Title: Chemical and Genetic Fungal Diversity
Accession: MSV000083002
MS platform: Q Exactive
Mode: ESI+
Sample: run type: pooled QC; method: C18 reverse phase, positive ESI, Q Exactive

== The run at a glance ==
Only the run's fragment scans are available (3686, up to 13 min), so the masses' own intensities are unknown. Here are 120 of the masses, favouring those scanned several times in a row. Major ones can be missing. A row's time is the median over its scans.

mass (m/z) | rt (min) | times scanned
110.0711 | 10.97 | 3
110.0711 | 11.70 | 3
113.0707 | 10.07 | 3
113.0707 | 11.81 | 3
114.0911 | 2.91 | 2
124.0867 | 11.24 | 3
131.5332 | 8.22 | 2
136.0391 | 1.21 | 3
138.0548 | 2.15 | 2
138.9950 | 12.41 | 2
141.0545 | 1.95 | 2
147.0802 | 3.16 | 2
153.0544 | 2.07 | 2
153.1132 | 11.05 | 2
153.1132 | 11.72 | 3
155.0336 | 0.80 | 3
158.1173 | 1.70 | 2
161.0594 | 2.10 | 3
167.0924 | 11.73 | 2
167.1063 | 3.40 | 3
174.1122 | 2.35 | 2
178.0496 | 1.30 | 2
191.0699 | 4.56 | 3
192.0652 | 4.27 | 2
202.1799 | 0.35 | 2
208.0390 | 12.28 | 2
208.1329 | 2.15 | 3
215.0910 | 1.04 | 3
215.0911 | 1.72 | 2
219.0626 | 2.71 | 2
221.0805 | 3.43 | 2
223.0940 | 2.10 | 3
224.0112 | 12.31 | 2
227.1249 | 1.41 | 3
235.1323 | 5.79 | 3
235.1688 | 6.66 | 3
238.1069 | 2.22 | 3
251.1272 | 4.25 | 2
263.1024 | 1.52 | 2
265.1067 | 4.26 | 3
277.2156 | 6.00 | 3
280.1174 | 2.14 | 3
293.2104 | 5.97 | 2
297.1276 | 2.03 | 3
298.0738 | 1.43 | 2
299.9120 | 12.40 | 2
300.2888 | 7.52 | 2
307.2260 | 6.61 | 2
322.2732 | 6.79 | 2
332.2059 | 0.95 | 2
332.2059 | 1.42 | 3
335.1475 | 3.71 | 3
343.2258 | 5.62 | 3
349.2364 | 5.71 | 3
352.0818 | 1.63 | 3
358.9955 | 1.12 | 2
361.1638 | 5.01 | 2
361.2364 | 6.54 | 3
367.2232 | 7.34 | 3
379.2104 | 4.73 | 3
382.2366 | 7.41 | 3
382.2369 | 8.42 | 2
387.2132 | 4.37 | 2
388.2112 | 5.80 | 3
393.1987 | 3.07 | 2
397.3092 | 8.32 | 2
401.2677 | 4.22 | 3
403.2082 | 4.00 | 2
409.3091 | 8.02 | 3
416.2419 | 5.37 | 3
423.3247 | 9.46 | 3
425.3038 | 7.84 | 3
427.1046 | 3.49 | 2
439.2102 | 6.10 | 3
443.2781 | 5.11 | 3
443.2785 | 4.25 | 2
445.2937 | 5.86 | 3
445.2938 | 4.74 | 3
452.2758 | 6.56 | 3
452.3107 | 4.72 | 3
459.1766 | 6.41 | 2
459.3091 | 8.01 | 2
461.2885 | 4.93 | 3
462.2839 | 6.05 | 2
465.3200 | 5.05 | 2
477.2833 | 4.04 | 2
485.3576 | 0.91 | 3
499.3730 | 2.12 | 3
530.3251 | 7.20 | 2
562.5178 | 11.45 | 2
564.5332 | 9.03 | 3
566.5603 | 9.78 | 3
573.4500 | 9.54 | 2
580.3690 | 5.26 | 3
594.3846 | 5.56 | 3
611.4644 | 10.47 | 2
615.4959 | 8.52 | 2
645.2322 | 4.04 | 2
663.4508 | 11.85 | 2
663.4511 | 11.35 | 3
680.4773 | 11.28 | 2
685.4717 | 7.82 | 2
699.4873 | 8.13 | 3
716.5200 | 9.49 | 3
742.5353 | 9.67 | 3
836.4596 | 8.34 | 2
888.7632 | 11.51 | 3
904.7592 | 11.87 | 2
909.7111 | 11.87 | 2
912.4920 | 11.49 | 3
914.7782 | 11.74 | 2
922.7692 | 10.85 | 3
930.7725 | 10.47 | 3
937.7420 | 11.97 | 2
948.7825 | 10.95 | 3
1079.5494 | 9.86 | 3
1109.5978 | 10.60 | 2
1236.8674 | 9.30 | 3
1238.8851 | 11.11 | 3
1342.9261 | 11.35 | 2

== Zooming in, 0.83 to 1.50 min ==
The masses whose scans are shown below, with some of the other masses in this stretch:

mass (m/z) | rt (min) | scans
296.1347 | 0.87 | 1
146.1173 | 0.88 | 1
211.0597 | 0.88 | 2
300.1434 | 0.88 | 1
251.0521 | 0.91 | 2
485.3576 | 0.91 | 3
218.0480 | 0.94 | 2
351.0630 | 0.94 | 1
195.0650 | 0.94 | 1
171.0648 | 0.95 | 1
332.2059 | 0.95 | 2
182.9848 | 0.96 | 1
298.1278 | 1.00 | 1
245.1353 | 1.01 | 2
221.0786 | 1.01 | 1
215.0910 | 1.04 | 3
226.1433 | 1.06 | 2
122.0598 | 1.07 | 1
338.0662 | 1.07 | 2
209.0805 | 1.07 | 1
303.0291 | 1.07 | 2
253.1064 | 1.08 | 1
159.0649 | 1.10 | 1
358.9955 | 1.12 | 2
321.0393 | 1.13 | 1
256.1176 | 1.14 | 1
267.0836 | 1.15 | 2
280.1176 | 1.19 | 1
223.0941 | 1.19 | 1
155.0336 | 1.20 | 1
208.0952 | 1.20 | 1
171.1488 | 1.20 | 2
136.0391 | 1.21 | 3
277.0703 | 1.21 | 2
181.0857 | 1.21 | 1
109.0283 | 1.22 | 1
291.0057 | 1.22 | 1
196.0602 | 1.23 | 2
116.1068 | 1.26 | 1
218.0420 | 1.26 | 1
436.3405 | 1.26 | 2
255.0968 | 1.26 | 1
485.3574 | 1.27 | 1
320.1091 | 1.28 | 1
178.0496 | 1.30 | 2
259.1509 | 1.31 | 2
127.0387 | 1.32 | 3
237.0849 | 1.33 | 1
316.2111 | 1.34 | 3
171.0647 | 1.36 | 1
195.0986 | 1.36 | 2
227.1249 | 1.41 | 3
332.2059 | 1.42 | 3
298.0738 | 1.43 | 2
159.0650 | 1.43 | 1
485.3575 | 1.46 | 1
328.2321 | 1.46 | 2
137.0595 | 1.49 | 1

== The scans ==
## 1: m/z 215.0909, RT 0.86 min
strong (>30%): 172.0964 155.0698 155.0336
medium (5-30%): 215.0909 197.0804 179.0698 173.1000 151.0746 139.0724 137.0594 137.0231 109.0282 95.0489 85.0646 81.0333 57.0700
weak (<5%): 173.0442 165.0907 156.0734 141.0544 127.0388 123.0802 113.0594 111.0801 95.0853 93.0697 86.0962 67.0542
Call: C10H15O5+; most likely C10H14O5 as [M+H]+. No structure assigned. Confidence 0.93.
Peaks:
  215.0909: precursor
  197.0804: C10H13O4+ (loss of H2O)
  179.0698: C10H11O3+ (loss of 2 H2O)
  173.0442: C7H9O5+ (loss of C3H6)
  155.0698: C8H11O3+ (loss of C2H4O2)
  155.0336: C7H7O4+ (loss of C3H8O)
  151.0746: C9H11O2+ (loss of CH2O2 + H2O)
  141.0544: C7H9O3+ (loss of C3H6O2)
  137.0594: C8H9O2+ (loss of C2H6O3)
  137.0231: C7H5O3+
  123.0802: C8H11O+ (loss of C2H4O4)
  109.0282: C6H5O2+ (loss of C4H10O3)
  95.0489: C6H7O+ (loss of C4H8O4)
  85.0646: C5H9O+ (loss of C5H6O4)
  81.0333: C5H5O+ (loss of C5H10O4)
  57.0700: C4H9+ (loss of C6H6O5)

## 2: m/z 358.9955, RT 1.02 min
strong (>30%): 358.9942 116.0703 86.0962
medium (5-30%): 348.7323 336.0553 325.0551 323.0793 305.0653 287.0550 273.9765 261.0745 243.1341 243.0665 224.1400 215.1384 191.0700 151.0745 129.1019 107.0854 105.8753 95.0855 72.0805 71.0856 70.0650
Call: C12H14Cl2KN2O4+; most likely C12H14Cl2N2O4 as [M+K]+. No structure assigned. Another ion of the same compound would help confirm this. Confidence 0.77.
Peaks:
  358.9942: precursor
  191.0700: C11H11O3+ (loss of CH3Cl2KN2O)
  151.0745: C9H11O2+
  129.1019: C6H13N2O+
  116.0703: C5H10NO2+
  107.0854: C8H11+
  95.0855: C7H11+
  86.0962: C5H12N+
  72.0805: C4H10N+
  71.0856: C5H11+
  70.0650: C4H8N+

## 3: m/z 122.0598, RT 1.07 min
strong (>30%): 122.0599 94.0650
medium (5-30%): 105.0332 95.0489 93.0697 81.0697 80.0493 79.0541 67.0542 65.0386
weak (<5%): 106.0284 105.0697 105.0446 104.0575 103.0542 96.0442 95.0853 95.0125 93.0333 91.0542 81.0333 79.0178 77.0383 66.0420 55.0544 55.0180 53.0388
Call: The ion is C7H8NO+. Confidence 1.00.
Structure candidates for C7H9NO2 [M+H-H2O]+, most likely first:
  Gabaculine, NC1C=CC=C(C(=O)O)C1 (22%)
  4-[amino(hydroxy)methyl]phenol, NC(O)c1ccc(O)cc1 (10%)
  something else (68%)
Peaks:
  122.0599: precursor
  105.0332: C7H5O+ (loss of NH3)
  96.0442: C5H6NO+ (loss of C2H2)
  95.0489: C6H7O+ (loss of HCN)
  94.0650: C6H8N+ (loss of CO)
  93.0333: C6H5O+ (loss of CH3N)
  80.0493: C5H6N+ (loss of C2H2O)
  79.0541: C6H7+ (loss of HNCO)
  67.0542: C5H7+ (loss of C2HNO)
  65.0386: C5H5+ (loss of C2H3NO)
  53.0388: C4H5+ (loss of C3H3NO)

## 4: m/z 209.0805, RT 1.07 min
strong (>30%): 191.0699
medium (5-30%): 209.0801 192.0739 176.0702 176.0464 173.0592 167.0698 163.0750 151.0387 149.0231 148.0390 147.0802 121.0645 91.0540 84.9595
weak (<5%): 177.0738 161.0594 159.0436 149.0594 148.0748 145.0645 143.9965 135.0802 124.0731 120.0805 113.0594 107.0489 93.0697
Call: The ion is C11H13O4+. Confidence 1.00.
Peaks:
  209.0801: precursor
  191.0699: C11H11O3+ (loss of H2O)
  176.0464: C10H8O3+•
  173.0592: C11H9O2+ (loss of 2 H2O)
  167.0698: C9H11O3+ (loss of C2H2O)
  163.0750: C10H11O2+ (loss of CH2O2)
  151.0387: C8H7O3+ (loss of C3H6O)
  149.0231: C8H5O3+ (loss of C3H8O)
  147.0802: C10H11O+ (loss of CH2O3)
  145.0645: C10H9O+ (loss of CH2O2 + H2O)
  121.0645: C8H9O+ (loss of C3H4O3)
  91.0540: C7H7+ (loss of C4H6O4)

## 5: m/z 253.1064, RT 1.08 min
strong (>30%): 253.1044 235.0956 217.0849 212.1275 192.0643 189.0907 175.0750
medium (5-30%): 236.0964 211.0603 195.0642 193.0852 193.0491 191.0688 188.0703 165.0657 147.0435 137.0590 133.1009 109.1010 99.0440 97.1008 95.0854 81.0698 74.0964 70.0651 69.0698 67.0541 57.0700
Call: C13H17O5+; most likely C13H16O5 as [M+H]+. No structure assigned. Confidence 0.94.
Peaks:
  253.1044: precursor
  235.0956: C13H15O4+ (loss of H2O)
  217.0849: C13H13O3+ (loss of 2 H2O)
  211.0603: C10H11O5+ (loss of C3H6)
  195.0642: C10H11O4+ (loss of C3H6O)
  193.0852: C11H13O3+ (loss of C2H4O2)
  193.0491: C10H9O4+ (loss of C3H8O)
  189.0907: C12H13O2+ (loss of CH2O2 + H2O)
  175.0750: C11H11O2+ (loss of C2H6O3)
  147.0435: C9H7O2+ (loss of C4H10O3)
  137.0590: C8H9O2+ (loss of C5H8O3)
  133.1009: C10H13+ (loss of C3H4O5)
  109.1010: C8H13+ (loss of C5H4O5)
  99.0440: C5H7O2+ (loss of C8H10O3)
  97.1008: C7H13+ (loss of C6H4O5)
  95.0854: C7H11+ (loss of C6H6O5)
  81.0698: C6H9+ (loss of C7H8O5)
  69.0698: C5H9+ (loss of C8H8O5)
  67.0541: C5H7+ (loss of C8H10O5)
  57.0700: C4H9+ (loss of C9H8O5)

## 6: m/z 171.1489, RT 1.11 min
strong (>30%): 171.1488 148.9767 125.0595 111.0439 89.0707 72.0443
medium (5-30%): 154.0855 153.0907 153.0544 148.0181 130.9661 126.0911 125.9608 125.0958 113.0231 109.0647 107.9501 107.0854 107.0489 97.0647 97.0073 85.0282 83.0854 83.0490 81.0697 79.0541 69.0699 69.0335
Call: The ion is C9H19N2O+. This scan alone may not settle the call. Some main peaks are unassigned, so the spectrum may be mixed.

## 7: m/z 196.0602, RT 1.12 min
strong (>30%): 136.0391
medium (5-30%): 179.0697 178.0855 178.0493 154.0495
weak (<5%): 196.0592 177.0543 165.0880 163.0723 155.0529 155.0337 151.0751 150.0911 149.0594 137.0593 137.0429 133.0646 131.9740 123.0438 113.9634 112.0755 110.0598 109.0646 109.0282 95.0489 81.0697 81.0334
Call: C9H10NO4+; most likely C9H9NO4 as [M+H]+. No structure assigned. Confidence 1.00.
Structure candidates for C9H9NO4 [M+H]+, most likely first:
  4-acetamidosalicylic acid, CC(=O)Nc1ccc(C(=O)O)c(O)c1 (9%)
  N-Acetyl Mesalazine, CC(=O)Nc1ccc(O)c(C(=O)O)c1 (7%)
  3-Acetamido-4-hydroxybenzoic acid, CC(=O)Nc1cc(C(=O)O)ccc1O (3%)
  something else (81%)
Peaks:
  196.0592: precursor
  178.0493: C9H8NO3+ (loss of H2O)
  154.0495: C7H8NO3+ (loss of C2H2O)
  137.0593: C8H9O2+ (loss of CHNO2)
  136.0391: C7H6NO2+ (loss of C2H4O2)

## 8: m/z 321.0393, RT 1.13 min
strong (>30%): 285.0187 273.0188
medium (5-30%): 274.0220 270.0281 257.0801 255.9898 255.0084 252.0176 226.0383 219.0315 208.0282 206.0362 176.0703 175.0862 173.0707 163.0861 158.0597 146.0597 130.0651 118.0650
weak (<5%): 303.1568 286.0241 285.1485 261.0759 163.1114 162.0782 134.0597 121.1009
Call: Elutes with scan 2, and together they fit one molecule, C12H14Cl2N2O4, as [M+K]+ there and [M+H]+ here. Tentatively NC(=O)c1ccc(C(O)C(CO)NC(=O)C(Cl)Cl)cc1 or a related isomer (C12H14Cl2N2O4, [M+H]+). Confidence 0.51.
Structure candidates for C12H14Cl2N2O4 [M+H]+, most likely first:
  NC(=O)c1ccc(C(O)C(CO)NC(=O)C(Cl)Cl)cc1 (36%)
  O=CNc1ccc(C(O)C(CO)NC(=O)C(Cl)Cl)cc1 (in silico) (3%)
  something else (61%)
Peaks:
  285.0187: C12H11Cl2N2O2+ (loss of 2 H2O)
  273.0188: C11H11Cl2N2O2+ (loss of CH4O2)
  255.0084: C11H9Cl2N2O+
  252.0176: C9H12Cl2NO3+ (loss of C3H3NO)
  219.0315: C11H8ClN2O+
  208.0282: C8H12Cl2NO+ (loss of C4H3NO3)
  206.0362: C11H9ClNO+
  176.0703: C10H10NO2+ (loss of C2H5Cl2NO2)
  175.0862: C10H11N2O+ (loss of C2H4Cl2O3)
  173.0707: C10H9N2O+
  163.0861: C9H11N2O+ (loss of C3H4Cl2O3)
  158.0597: C10H8NO+
  146.0597: C9H8NO+ (loss of C3H7Cl2NO3)
  130.0651: C9H8N+ (loss of C3H7Cl2NO4)
  118.0650: C8H8N+

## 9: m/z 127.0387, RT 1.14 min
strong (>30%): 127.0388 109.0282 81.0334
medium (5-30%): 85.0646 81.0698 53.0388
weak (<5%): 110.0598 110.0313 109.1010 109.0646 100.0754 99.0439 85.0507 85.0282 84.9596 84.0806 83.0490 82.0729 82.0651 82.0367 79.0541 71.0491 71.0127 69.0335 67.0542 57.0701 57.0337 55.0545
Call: The ion is C6H7O3+. Confidence 1.00.
Peaks:
  127.0388: precursor
  109.0282: C6H5O2+ (loss of H2O)
  99.0439: C5H7O2+ (loss of CO)
  85.0282: C4H5O2+ (loss of C2H2O)
  83.0490: C5H7O+ (loss of CO2)
  81.0334: C5H5O+ (loss of CH2O2)
  69.0335: C4H5O+ (loss of C2H2O2)
  53.0388: C4H5+ (loss of C2H2O3)

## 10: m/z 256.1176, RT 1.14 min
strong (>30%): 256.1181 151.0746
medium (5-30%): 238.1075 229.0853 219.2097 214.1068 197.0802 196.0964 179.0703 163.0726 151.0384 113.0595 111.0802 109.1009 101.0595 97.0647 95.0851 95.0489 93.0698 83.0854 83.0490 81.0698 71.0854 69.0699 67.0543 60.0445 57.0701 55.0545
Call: Tentative composition C12H18NO5+. Confidence 0.87.
Peaks:
  256.1181: precursor
  238.1075: C12H16NO4+ (loss of H2O)
  214.1068: C10H16NO4+ (loss of C2H2O)
  197.0802: C10H13O4+ (loss of C2H5NO)
  196.0964: C10H14NO3+ (loss of C2H4O2)
  179.0703: C10H11O3+ (loss of C2H7NO2)
  151.0746: C9H11O2+ (loss of C3H7NO3)
  151.0384: C8H7O3+ (loss of C4H11NO2)
  113.0595: C6H9O2+ (loss of C6H9NO3)
  111.0802: C7H11O+ (loss of C5H7NO4)
  109.1009: C8H13+ (loss of C4H5NO5)
  101.0595: C5H9O2+ (loss of C7H9NO3)
  97.0647: C6H9O+ (loss of C6H9NO4)
  95.0851: C7H11+ (loss of C5H7NO5)
  95.0489: C6H7O+ (loss of C6H11NO4)
  93.0698: C7H9+ (loss of C5H9NO5)
  83.0854: C6H11+ (loss of C6H7NO5)
  83.0490: C5H7O+ (loss of C7H11NO4)
  81.0698: C6H9+ (loss of C6H9NO5)
  71.0854: C5H11+ (loss of C7H7NO5)
  69.0699: C5H9+ (loss of C7H9NO5)
  67.0543: C5H7+ (loss of C7H11NO5)
  60.0445: C2H6NO+ (loss of C10H12O4)
  57.0701: C4H9+ (loss of C8H9NO5)
  55.0545: C4H7+

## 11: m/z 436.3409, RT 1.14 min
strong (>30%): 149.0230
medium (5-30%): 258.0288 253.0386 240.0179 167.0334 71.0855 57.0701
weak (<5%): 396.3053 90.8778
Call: Tentatively Diisononyl phthalate, CC(C)CCCCCCOC(=O)c1ccccc1C(=O)OCCCCCCC(C)C or a related isomer (C26H42O4, [M+NH4]+). Confidence 0.60. Class: Benzene and substituted derivatives.
Peaks:
  167.0334: C8H7O4+
  149.0230: C8H5O3+
  71.0855: C5H11+
  57.0701: C4H9+

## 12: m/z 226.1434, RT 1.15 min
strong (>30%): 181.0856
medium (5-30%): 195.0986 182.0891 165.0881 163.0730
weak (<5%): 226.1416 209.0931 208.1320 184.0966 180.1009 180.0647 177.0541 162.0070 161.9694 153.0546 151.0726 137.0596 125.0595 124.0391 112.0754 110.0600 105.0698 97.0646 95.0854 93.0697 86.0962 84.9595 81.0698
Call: Tentative composition C12H20NO3+. Confidence 0.71.
Peaks:
  226.1416: precursor
  181.0856: C10H13O3+ (loss of C2H7N)

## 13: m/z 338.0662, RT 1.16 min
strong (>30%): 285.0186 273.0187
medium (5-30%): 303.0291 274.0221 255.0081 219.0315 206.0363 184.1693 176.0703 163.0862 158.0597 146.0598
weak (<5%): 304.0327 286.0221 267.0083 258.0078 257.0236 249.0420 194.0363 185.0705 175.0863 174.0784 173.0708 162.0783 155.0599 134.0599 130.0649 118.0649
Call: Comes out with scan 8, and the two masses fit one molecule, C12H14Cl2N2O4, as [M+H]+ there and [M+NH4]+ here. That would make the ion C12H18Cl2N3O4+.
Structure candidates for C12H14Cl2N2O4 [M+NH4]+, most likely first:
  NC(=O)c1ccc(C(O)C(CO)NC(=O)C(Cl)Cl)cc1 (18%)
  O=CNc1ccc(C(O)C(CO)NC(=O)C(Cl)Cl)cc1 (in silico) (12%)
  something else (70%)
Peaks:
  303.0291: C12H13Cl2N2O3+ (loss of H2O + NH3)
  285.0186: C12H11Cl2N2O2+ (loss of 2 H2O + NH3)
  273.0187: C11H11Cl2N2O2+
  255.0081: C11H9Cl2N2O+
  219.0315: C11H8ClN2O+
  206.0363: C11H9ClNO+
  176.0703: C10H10NO2+
  175.0863: C10H11N2O+
  163.0862: C9H11N2O+ (loss of C3H7Cl2NO3)
  158.0597: C10H8NO+
  146.0598: C9H8NO+

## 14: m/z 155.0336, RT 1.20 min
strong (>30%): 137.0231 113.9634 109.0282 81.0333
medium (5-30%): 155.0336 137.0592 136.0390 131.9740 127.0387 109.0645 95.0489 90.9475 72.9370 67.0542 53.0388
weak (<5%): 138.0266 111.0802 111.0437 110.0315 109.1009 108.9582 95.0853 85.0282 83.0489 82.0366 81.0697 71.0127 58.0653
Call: C7H7O4+; most likely C7H6O4 as [M+H]+. No structure assigned. Confidence 0.88.
Peaks:
  155.0336: precursor
  137.0231: C7H5O3+ (loss of H2O)
  127.0387: C6H7O3+ (loss of CO)
  109.0282: C6H5O2+ (loss of CH2O2)
  81.0333: C5H5O+ (loss of C2H2O3)
  71.0127: C3H3O2+ (loss of C4H4O2)
  67.0542: C5H7+ (loss of C2O4)
  53.0388: C4H5+ (loss of C3H2O4)

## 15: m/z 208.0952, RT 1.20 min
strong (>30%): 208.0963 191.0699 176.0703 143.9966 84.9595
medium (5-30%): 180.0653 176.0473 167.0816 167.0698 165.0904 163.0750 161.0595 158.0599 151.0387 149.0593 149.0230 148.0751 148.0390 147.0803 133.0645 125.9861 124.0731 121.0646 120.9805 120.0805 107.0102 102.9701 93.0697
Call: Tentative composition C11H14NO3+. Confidence 0.78.
Peaks:
  208.0963: precursor
  191.0699: C11H11O3+ (loss of NH3)
  180.0653: C9H10NO3+ (loss of C2H4)
  176.0703: C10H10NO2+ (loss of CH4O)
  176.0473: C10H8O3+•
  167.0698: C9H11O3+ (loss of C2H3N)
  165.0904: C10H13O2+ (loss of HNCO)
  163.0750: C10H11O2+ (loss of CH3NO)
  161.0595: C10H9O2+ (loss of CH5NO)
  158.0599: C10H8NO+
  151.0387: C8H7O3+ (loss of C3H7N)
  149.0593: C9H9O2+ (loss of C2H5NO)
  149.0230: C8H5O3+ (loss of C3H9N)
  148.0751: C9H10NO+ (loss of C2H4O2)
  148.0390: C8H6NO2+ (loss of C3H8O)
  147.0803: C10H11O+ (loss of CH3NO2)
  133.0645: C9H9O+ (loss of C2H5NO2)
  121.0646: C8H9O+ (loss of C3H5NO2)
  120.0805: C8H10N+ (loss of C3H4O3)
  93.0697: C7H9+ (loss of C4H5NO3)

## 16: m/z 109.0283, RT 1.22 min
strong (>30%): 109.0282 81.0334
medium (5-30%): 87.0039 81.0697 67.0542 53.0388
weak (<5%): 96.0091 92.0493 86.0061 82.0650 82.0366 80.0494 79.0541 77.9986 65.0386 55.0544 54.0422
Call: Tentatively 5-Hydroxymethyl-2-furancarboxaldehyde, O=Cc1ccc(CO)o1 or a related isomer (C6H6O3, [M+H-H2O]+). Confidence 0.55.
Structure candidates, most likely first:
  5-Hydroxymethyl-2-furancarboxaldehyde, O=Cc1ccc(CO)o1 as [M+H-H2O]+ (27%)
  1,4-benzoquinone, O=C1C=CC(=O)C=C1 as [M+H]+ (4%)
  something else (69%)
Peaks:
  109.0282: precursor
  81.0334: C5H5O+ (loss of CO)
  53.0388: C4H5+ (loss of C2O2)

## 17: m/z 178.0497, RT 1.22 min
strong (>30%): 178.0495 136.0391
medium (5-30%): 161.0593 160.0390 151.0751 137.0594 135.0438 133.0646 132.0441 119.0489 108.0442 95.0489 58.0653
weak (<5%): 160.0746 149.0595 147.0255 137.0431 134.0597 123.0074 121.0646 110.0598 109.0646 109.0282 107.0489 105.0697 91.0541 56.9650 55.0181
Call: The ion is C9H8NO3+. This scan alone may not settle the call. Confidence 0.98.
Peaks:
  178.0495: precursor
  160.0390: C9H6NO2+ (loss of H2O)
  136.0391: C7H6NO2+ (loss of C2H2O)
  135.0438: C8H7O2+ (loss of HNCO)
  134.0597: C8H8NO+ (loss of CO2)
  132.0441: C8H6NO+ (loss of CH2O2)
  119.0489: C8H7O+ (loss of CHNO2)
  109.0282: C6H5O2+ (loss of C3H3NO)
  108.0442: C6H6NO+ (loss of C3H2O2)
  107.0489: C7H7O+ (loss of C2HNO2)
  95.0489: C6H7O+ (loss of C3HNO2)
  91.0541: C7H7+ (loss of C2HNO3)
  55.0181: C3H3O+ (loss of C6H5NO2)

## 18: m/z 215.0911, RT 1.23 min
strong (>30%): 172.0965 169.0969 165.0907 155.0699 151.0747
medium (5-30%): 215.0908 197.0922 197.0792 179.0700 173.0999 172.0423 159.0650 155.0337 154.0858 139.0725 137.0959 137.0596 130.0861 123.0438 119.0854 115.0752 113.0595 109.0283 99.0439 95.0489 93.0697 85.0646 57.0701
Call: Tentative composition C10H15O5+. Confidence 0.63.
Peaks:
  215.0908: precursor
  179.0700: C10H11O3+ (loss of 2 H2O)
  159.0650: C7H11O4+ (loss of C3H4O)
  155.0699: C8H11O3+ (loss of C2H4O2)
  155.0337: C7H7O4+ (loss of C3H8O)
  151.0747: C9H11O2+ (loss of CH2O2 + H2O)
  137.0959: C9H13O+ (loss of CH2O4)
  137.0596: C8H9O2+ (loss of C2H6O3)
  123.0438: C7H7O2+ (loss of C3H8O3)
  119.0854: C9H11+ (loss of CH4O5)
  115.0752: C6H11O2+ (loss of C4H4O3)
  113.0595: C6H9O2+ (loss of C4H6O3)
  109.0283: C6H5O2+ (loss of C4H10O3)
  99.0439: C5H7O2+ (loss of C5H8O3)
  95.0489: C6H7O+ (loss of C4H8O4)
  93.0697: C7H9+ (loss of C3H6O5)
  85.0646: C5H9O+ (loss of C5H6O4)
  57.0701: C4H9+ (loss of C6H6O5)

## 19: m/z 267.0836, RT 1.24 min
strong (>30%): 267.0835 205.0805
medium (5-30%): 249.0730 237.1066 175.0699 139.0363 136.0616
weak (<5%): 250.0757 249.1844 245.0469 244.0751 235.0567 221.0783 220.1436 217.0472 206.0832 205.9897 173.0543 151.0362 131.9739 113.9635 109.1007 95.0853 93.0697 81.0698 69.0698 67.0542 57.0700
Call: C11H16NaO6+; most likely C11H16O6 as [M+Na]+. No structure assigned.

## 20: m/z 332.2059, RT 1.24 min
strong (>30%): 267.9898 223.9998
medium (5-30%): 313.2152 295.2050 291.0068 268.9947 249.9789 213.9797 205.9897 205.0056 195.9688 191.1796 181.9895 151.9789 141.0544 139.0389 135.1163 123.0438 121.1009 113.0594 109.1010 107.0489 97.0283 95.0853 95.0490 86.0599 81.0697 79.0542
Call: Tentative composition C16H30NO6+. This scan alone may not settle the call. Some main peaks are unassigned, so the spectrum may be mixed.

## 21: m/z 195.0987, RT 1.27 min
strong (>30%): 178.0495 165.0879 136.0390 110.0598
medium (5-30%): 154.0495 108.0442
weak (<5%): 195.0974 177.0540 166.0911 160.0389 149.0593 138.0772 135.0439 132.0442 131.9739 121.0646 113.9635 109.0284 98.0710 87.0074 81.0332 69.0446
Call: Tentative composition C9H16NaO3+. This scan alone may not settle the call. Some main peaks are unassigned, so the spectrum may be mixed.

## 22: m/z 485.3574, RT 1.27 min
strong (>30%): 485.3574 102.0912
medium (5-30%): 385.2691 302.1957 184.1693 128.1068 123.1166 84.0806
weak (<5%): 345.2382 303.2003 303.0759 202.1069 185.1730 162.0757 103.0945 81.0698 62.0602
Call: [M+H]+ of C26H48N2O6, probably CC1(C)CC(OC(=O)CCC(=O)OC2CC(C)(C)N(CCO)C(C)(C)C2)CC(C)(C)N1CCO. Confidence 0.72.
Structure candidates for C26H48N2O6 [M+H]+, most likely first:
  CC1(C)CC(OC(=O)CCC(=O)OC2CC(C)(C)N(CCO)C(C)(C)C2)CC(C)(C)N1CCO (72%)
  CCON1C(C)(C)CC(OC(=O)CCC(=O)OC2CC(C)(C)N(OCC)C(C)(C)C2)CC1(C)C (4%)
  something else (24%)
Peaks:
  485.3574: precursor
  385.2691: C20H37N2O5+ (loss of C6H12O)
  302.1957: C15H28NO5+ (loss of C11H21NO)
  202.1069: C9H16NO4+
  184.1693: C11H22NO+
  128.1068: C7H14NO+
  123.1166: C9H15+
  102.0912: C5H12NO+
  84.0806: C5H10N+ tetrahydropyridinium (piperidine type)

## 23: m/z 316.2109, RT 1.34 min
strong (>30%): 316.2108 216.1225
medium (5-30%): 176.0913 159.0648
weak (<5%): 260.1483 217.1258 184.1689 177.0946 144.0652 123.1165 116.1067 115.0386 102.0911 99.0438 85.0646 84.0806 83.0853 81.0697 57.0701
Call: Tentatively COC(=O)CCC(=O)OCCN1C(C)(C)CC(O)CC1(C)C (C16H29NO5, [M+H]+). Confidence 0.66.
Structure candidates for C16H29NO5 [M+H]+, most likely first:
  COC(=O)CCC(=O)OCCN1C(C)(C)CC(O)CC1(C)C (66%)
  C=C(CC(=O)OC)OOCCN1C(C)(C)CC(O)CC1(C)C (6%)
  COC(=O)CCC(=O)OCCN1C(C)(C)CCC(O)C1(C)C (3%)
  something else (25%)
Peaks:
  316.2108: precursor
  216.1225: C10H18NO4+ (loss of C6H12O)
  176.0913: C7H14NO4+ (loss of C9H16O)
  159.0648: C7H11O4+ (loss of C9H19NO)
  123.1165: C9H15+ (loss of C7H15NO5)
  115.0386: C5H7O3+
  85.0646: C5H9O+

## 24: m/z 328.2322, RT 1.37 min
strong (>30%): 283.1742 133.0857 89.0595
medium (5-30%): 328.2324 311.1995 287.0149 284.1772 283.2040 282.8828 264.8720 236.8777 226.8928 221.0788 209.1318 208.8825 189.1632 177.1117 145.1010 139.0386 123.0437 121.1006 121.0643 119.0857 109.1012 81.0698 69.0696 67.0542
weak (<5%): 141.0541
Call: Tentative composition C14H34NO7+. This scan alone may not settle the call. Confidence 0.69.
Structure candidates for C14H30O7 [M+NH4]+, most likely first:
  CCOCCOCCOCCOCCOCCOCCO (18%)
  CCC(O)COCCOCCOCCOCCOCCO (4%)
  something else (78%)
Peaks:
  328.2324: precursor
  283.1742: C12H27O7+ (loss of C2H7N)
  177.1117: C8H17O4+
  145.1010: C11H13+
  141.0541: C7H9O3+
  139.0386: C7H7O3+
  133.0857: C6H13O3+
  123.0437: C7H7O2+
  121.1006: C9H13+
  121.0643: C8H9O+
  119.0857: C9H11+
  109.1012: C8H13+
  89.0595: C4H9O2+
  81.0698: C6H9+
  69.0696: C5H9+
  67.0542: C5H7+

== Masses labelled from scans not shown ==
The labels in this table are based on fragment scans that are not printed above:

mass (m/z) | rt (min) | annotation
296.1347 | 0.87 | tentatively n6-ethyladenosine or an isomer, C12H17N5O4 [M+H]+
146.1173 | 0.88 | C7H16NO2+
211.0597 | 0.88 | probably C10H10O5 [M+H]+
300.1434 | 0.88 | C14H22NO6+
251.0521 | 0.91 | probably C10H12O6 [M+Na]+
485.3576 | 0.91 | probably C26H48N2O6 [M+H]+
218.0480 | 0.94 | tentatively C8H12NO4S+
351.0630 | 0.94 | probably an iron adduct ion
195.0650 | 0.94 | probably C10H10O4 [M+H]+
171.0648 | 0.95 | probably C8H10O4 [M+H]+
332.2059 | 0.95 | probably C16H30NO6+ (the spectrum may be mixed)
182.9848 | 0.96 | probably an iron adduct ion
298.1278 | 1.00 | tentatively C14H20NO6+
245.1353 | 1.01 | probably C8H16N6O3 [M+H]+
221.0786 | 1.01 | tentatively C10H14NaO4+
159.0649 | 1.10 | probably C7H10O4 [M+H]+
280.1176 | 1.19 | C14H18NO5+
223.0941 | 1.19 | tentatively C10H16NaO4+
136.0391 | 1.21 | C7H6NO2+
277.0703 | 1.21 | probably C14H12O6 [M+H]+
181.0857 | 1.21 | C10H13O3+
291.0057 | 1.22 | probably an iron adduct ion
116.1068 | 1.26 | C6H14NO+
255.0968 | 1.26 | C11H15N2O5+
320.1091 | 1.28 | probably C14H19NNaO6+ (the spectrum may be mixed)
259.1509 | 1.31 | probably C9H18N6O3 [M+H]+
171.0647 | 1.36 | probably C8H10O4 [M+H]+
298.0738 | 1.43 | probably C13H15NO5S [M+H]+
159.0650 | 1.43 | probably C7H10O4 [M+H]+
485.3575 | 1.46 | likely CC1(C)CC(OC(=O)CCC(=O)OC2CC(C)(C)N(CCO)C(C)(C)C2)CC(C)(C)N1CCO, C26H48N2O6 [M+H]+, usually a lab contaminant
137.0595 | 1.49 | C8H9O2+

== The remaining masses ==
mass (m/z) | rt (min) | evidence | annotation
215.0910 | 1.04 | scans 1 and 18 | probably C10H14O5 [M+H]+
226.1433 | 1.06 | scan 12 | tentatively C12H20NO3+
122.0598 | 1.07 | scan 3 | C7H8NO+
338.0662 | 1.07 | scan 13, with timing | probably [M+NH4]+ of the molecule that gives 321.0393 (tentatively NC(=O)c1ccc(C(O)C(CO)NC(=O)C(Cl)Cl)cc1 or an isomer)
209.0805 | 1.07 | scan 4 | C11H13O4+
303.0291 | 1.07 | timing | probably [M+H-H2O]+ of the molecule that gives 321.0393 (tentatively NC(=O)c1ccc(C(O)C(CO)NC(=O)C(Cl)Cl)cc1 or an isomer)
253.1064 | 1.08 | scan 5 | probably C13H16O5 [M+H]+
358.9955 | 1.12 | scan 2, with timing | probably [M+K]+ of the molecule that gives 321.0393 (tentatively NC(=O)c1ccc(C(O)C(CO)NC(=O)C(Cl)Cl)cc1 or an isomer)
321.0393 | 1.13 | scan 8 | tentatively NC(=O)c1ccc(C(O)C(CO)NC(=O)C(Cl)Cl)cc1 or an isomer, C12H14Cl2N2O4 [M+H]+
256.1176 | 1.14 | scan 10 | tentatively C12H18NO5+
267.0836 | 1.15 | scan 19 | probably C11H16O6 [M+Na]+
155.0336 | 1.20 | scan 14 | probably C7H6O4 [M+H]+
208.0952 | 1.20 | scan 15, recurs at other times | tentatively C11H14NO3+ (perhaps background, or a peak's tail)
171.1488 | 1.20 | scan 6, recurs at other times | probably C9H19N2O+ (the spectrum may be mixed) (perhaps background, or a peak's tail)
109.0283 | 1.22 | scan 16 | tentatively 5-Hydroxymethyl-2-furancarboxaldehyde or an isomer, C6H6O3 [M+H-H2O]+
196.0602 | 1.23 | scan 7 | probably C9H9NO4 [M+H]+
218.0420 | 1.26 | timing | probably [M+Na]+ of the molecule that gives 196.0602 (C9H9NO4)
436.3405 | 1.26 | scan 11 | tentatively Diisononyl phthalate or an isomer, C26H42O4 [M+NH4]+, usually a lab contaminant
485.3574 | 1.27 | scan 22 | likely CC1(C)CC(OC(=O)CCC(=O)OC2CC(C)(C)N(CCO)C(C)(C)C2)CC(C)(C)N1CCO, C26H48N2O6 [M+H]+, usually a lab contaminant
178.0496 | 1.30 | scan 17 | probably C9H8NO3+
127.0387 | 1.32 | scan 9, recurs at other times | C6H7O3+ (perhaps background, or a peak's tail)
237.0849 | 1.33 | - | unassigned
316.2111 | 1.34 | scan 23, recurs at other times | tentatively COC(=O)CCC(=O)OCCN1C(C)(C)CC(O)CC1(C)C, C16H29NO5 [M+H]+, usually a lab contaminant (perhaps background, or a peak's tail)
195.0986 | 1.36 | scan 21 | tentatively C9H16NaO3+ (the spectrum may be mixed)
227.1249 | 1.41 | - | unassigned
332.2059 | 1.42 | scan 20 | tentatively C16H30NO6+ (the spectrum may be mixed)
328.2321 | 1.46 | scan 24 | tentatively C14H34NO7+

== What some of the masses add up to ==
- At 1.13 min, 4 masses probably come from one molecule, tentatively NC(=O)c1ccc(C(O)C(CO)NC(=O)C(Cl)Cl)cc1 or an isomer (C12H14Cl2N2O4): 321.0393 [M+H]+, 338.0662 [M+NH4]+, 358.9955 [M+K]+ and 303.0291 [M+H-H2O]+.
- At 1.23 min, 2 masses probably come from one molecule, C9H9NO4: 196.0602 [M+H]+ and 218.0420 [M+Na]+.